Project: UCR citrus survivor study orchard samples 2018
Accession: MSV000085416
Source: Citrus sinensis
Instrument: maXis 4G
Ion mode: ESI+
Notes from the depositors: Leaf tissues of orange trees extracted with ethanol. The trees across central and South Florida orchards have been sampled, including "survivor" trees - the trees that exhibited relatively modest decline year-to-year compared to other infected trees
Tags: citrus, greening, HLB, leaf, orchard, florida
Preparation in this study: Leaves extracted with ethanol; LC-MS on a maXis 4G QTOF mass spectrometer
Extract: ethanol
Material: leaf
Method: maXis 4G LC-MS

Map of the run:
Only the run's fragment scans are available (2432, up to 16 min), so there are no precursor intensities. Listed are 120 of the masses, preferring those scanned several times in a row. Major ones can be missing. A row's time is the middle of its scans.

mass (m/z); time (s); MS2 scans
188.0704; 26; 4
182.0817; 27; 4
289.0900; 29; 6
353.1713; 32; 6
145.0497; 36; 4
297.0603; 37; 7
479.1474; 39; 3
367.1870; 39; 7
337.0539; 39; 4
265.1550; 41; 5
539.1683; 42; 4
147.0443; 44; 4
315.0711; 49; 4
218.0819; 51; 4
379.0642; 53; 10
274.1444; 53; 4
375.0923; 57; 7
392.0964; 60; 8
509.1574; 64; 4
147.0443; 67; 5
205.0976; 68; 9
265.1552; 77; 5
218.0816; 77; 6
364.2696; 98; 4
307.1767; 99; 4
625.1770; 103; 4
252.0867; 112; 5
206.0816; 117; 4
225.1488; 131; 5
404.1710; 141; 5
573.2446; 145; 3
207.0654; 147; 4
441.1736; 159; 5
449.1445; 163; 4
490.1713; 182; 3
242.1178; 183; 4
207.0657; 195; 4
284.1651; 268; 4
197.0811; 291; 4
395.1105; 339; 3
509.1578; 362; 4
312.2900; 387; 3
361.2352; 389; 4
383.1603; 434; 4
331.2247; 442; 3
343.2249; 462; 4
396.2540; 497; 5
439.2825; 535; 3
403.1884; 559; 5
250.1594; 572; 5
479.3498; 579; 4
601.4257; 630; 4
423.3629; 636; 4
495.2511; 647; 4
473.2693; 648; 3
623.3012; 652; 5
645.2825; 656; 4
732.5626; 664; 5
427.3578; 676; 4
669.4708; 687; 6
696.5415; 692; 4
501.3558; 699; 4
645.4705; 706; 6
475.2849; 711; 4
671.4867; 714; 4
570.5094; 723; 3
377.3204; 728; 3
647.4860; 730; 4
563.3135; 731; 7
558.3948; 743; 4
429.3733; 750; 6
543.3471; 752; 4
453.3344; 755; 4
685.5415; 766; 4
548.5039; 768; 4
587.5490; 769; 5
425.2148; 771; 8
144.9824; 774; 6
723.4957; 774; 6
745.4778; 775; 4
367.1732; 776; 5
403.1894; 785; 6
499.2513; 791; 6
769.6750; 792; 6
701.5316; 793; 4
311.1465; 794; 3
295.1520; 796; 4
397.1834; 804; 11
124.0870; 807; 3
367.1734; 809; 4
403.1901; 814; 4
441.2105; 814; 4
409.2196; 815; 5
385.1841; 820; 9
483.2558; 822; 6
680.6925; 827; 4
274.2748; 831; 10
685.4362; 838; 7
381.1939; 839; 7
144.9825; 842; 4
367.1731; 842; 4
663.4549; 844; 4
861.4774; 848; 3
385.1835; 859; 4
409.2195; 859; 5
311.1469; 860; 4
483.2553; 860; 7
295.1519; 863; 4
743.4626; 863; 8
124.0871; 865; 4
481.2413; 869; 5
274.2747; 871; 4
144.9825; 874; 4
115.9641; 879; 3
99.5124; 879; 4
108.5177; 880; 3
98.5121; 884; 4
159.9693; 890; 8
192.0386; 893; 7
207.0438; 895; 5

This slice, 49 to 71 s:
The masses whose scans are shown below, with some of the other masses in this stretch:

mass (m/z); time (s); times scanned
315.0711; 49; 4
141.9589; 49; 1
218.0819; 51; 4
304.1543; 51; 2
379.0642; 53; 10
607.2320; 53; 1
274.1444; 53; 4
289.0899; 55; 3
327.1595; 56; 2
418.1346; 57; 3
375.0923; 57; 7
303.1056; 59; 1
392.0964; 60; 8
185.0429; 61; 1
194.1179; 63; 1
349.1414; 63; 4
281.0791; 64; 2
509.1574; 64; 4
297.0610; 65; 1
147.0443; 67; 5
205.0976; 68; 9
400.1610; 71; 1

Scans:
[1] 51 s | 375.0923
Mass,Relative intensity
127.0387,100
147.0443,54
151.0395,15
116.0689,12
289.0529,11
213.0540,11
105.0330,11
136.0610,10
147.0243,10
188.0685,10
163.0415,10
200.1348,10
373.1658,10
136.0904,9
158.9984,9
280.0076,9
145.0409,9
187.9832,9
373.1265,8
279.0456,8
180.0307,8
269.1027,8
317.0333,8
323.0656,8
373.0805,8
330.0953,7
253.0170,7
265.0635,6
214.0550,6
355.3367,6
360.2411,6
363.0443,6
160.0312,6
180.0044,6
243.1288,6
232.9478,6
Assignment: Tentative composition C15H19O11+. A better scan would help confirm this.
Fragment ions: 105.0330 C7H5O+ | 127.0387 C6H7O3+ | 147.0443 C9H7O2+ | 151.0395 C8H7O3+ | 213.0540 C13H9O3+ | 269.1027 C13H17O6+ (loss of C2H2O5)

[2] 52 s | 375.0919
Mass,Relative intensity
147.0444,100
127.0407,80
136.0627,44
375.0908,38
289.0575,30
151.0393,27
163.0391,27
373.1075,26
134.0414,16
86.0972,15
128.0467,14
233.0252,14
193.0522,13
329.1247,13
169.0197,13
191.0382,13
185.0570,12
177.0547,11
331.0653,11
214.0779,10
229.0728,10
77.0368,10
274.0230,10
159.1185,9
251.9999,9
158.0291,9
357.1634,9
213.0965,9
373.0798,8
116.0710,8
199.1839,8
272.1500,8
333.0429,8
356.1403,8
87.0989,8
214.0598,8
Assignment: Fragments with one fitting formula: 116.0710 C5H10NO2+. Formula candidates: C14H14F3N4O5+ 0.11.

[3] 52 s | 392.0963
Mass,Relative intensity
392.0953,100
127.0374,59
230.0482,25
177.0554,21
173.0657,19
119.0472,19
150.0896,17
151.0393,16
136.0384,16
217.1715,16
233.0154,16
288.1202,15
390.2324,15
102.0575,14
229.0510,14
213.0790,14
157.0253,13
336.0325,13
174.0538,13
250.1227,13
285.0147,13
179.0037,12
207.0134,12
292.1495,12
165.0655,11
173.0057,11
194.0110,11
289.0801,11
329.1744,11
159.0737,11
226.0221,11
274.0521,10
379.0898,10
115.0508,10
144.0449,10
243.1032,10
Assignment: Mass differences fit C4H8 to 336.0325. Fragments with one fitting formula: 165.0655 C8H9N2O2+, 115.0508 C4H7N2O2+.

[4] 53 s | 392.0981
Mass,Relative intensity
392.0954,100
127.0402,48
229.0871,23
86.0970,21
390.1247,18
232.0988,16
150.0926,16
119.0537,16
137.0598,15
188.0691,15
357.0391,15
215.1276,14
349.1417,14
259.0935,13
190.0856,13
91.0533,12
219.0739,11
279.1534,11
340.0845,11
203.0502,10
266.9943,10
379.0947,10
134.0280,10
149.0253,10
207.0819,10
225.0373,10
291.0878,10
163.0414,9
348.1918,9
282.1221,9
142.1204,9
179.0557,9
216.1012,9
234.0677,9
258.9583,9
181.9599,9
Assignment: Fragments with one fitting formula: 137.0598 C8H9O2+, 86.0970 C5H12N+. Often a marker: 86.0970 (leucine or isoleucine immonium); isomers are possible.

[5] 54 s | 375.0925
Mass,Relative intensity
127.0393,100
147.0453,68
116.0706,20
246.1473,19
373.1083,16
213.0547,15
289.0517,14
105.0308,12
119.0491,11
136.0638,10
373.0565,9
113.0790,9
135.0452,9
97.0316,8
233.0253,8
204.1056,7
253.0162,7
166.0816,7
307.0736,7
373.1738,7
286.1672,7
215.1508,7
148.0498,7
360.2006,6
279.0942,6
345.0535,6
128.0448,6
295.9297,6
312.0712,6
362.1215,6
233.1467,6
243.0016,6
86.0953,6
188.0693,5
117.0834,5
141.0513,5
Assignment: Tentative composition C15H19O11+. A better scan would help confirm this.

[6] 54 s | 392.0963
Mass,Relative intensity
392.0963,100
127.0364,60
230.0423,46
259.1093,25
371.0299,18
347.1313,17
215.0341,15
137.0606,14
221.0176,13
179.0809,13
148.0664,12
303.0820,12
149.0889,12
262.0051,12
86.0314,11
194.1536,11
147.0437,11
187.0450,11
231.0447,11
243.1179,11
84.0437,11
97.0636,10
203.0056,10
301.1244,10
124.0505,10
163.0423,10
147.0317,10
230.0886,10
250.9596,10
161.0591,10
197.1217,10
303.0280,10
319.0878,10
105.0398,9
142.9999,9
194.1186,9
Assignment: Mass differences fit C6H10O5 to 230.0423. Fragments with one fitting formula: 124.0505 C5H6N3O+.

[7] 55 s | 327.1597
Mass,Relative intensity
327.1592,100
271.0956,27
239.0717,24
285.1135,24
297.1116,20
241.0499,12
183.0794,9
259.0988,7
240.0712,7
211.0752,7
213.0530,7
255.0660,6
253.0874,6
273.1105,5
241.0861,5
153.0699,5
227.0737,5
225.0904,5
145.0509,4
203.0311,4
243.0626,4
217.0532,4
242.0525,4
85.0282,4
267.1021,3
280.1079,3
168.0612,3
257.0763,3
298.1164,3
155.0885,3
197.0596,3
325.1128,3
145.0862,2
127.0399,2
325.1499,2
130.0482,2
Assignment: C20H23O4+; most likely C20H22O4 as [M+H]+. No structure assigned.

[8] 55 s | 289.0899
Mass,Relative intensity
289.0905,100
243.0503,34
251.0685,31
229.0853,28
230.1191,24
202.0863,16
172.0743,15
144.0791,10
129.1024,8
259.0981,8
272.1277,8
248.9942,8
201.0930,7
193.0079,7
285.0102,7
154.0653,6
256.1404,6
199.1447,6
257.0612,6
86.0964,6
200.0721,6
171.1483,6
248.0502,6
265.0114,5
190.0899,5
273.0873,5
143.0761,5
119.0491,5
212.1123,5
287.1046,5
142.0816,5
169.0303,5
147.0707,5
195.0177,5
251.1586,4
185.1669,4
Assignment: Fragments with one fitting formula: 86.0964 C5H12N+. Often a marker: 86.0964 (leucine or isoleucine immonium); isomers are possible.

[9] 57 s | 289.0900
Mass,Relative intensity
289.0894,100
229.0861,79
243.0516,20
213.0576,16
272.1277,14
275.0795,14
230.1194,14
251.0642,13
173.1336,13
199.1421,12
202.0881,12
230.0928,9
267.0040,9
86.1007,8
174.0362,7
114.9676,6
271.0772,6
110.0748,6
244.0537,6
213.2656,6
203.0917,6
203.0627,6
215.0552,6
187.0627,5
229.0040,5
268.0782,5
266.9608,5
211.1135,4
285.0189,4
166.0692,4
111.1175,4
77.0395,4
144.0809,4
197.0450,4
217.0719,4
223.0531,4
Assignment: Unassigned.

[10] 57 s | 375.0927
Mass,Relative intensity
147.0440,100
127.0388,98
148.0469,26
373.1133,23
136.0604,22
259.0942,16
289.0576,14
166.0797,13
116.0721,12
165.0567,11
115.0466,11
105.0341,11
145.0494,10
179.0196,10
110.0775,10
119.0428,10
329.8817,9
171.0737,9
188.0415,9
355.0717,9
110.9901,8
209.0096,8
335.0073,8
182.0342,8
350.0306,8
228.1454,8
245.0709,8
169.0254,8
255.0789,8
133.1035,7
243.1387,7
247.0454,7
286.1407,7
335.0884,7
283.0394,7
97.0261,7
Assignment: Tentative composition C15H19O11+. A better scan would help confirm this.
Fragment ions: 105.0341 C7H5O+ | 127.0388 C6H7O3+ | 145.0494 C6H9O4+ | 147.0440 C9H7O2+ | 179.0196 C5H7O7+ (loss of C10H12O4) | 247.0454 C9H11O8+ (loss of C6H8O3)

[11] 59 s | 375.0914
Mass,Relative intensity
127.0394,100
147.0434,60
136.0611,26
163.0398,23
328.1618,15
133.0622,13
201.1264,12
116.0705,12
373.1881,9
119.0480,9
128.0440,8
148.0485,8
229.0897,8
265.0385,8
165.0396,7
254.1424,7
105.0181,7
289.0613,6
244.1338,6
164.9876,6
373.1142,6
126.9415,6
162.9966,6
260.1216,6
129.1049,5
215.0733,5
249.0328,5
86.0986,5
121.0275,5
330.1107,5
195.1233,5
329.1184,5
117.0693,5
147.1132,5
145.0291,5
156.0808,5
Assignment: Fragments with one fitting formula: 127.0394 C6H7O3+, 116.0705 C5H10NO2+, 105.0181 C3H5O4+.

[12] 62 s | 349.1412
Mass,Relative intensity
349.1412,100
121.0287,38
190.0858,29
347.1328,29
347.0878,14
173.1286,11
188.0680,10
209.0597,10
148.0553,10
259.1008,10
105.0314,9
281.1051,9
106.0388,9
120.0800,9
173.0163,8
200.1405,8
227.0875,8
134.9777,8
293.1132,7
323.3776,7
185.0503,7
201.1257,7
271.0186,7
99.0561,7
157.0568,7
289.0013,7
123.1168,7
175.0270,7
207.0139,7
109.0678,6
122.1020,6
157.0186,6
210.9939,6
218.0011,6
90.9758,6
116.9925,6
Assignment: Fragments with one fitting formula: 173.1286 C8H17N2O2+, 123.1168 C9H15+.

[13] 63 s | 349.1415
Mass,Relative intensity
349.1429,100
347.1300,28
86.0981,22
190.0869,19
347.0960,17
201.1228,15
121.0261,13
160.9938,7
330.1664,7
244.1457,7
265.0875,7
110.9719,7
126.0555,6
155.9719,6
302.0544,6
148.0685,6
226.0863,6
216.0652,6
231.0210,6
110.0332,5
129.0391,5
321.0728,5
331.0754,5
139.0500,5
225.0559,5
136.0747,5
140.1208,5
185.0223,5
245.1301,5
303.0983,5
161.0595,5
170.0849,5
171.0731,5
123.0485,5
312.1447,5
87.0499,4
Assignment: Fragments with one fitting formula: 139.0500 C6H7N2O2+, 126.0555 C6H8NO2+.

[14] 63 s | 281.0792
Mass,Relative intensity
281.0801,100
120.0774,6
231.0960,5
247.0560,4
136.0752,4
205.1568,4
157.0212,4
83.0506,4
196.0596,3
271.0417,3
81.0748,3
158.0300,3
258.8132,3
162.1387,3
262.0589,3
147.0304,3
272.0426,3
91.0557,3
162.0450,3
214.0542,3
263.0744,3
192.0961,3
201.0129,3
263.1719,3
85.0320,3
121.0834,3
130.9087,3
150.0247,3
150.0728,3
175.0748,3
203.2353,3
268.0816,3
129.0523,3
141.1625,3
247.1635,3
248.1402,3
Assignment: Tentative composition C15H14NaO4+. A better scan would help confirm this.

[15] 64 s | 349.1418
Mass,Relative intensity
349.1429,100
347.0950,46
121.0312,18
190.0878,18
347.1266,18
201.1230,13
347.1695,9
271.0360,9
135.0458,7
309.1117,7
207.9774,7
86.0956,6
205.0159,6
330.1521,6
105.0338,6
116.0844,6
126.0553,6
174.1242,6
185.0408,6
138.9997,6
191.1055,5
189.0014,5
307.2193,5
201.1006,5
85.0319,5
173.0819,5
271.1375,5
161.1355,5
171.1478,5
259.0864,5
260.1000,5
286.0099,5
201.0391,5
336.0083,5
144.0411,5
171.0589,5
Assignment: Fragments with one fitting formula: 173.0819 C9H9N4+, 126.0553 C6H8NO2+.

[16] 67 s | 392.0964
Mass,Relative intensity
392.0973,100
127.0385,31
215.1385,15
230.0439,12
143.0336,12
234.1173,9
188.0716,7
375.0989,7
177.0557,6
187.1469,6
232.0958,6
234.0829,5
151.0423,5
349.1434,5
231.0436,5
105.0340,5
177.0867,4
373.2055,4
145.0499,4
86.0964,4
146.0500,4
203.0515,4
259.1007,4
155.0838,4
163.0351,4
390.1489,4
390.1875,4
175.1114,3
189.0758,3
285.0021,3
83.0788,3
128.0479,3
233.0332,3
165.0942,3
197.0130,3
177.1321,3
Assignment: Tentative composition C16H19NNaO9+. A better scan would help confirm this.

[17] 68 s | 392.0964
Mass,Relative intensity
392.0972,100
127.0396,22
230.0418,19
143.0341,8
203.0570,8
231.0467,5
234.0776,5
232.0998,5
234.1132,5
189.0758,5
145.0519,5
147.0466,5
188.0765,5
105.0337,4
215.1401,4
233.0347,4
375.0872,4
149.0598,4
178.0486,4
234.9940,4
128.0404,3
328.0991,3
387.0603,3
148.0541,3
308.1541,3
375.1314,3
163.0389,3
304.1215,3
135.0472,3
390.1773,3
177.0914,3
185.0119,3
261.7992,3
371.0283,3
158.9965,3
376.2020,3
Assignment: Tentative composition C16H19NNaO9+. A better scan would help confirm this.

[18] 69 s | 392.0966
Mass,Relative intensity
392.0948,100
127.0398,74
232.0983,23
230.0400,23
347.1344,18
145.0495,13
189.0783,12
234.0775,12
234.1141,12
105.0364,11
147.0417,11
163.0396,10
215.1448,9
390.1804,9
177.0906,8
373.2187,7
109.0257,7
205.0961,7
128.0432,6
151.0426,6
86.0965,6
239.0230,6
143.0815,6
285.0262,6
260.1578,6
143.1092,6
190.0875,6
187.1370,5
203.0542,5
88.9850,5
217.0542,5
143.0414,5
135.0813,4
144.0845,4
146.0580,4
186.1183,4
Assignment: Tentative composition C16H19NNaO9+. A better scan would help confirm this.
Fragment ions: 86.0965 C5H12N+ | 109.0257 C4H6NaO2+ | 127.0398 C6H7O3+ | 135.0813 C9H11O+ | 145.0495 C6H9O4+ | 146.0580 C7H9NNaO+ | 147.0417 C7H8NaO2+ | 163.0396 C9H7O3+ | 177.0906 C11H13O2+ | 189.0783 C11H11NO2+• | 203.0542 C8H11O6+ (loss of C8H8NNaO3) | 392.0948 precursor

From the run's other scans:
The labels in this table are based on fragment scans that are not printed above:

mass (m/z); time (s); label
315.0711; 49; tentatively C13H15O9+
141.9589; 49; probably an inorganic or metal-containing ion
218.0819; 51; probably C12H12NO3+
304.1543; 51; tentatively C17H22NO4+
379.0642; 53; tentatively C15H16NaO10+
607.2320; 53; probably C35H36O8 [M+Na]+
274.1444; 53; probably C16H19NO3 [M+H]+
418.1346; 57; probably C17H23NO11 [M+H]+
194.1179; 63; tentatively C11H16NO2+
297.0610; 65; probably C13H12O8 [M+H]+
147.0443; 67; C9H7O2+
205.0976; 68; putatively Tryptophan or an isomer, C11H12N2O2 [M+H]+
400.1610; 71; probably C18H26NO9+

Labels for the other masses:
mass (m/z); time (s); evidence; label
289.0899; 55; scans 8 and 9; not assigned
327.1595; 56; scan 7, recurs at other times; probably C20H22O4 [M+H]+ (perhaps background, or a peak's tail)
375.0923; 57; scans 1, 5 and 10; tentatively C15H19O11+
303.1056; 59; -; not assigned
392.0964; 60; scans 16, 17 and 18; tentatively C16H19NNaO9+
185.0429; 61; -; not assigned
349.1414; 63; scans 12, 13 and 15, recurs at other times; not assigned (perhaps background, or a peak's tail)
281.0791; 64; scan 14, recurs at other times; tentatively C15H14NaO4+ (perhaps background, or a peak's tail)
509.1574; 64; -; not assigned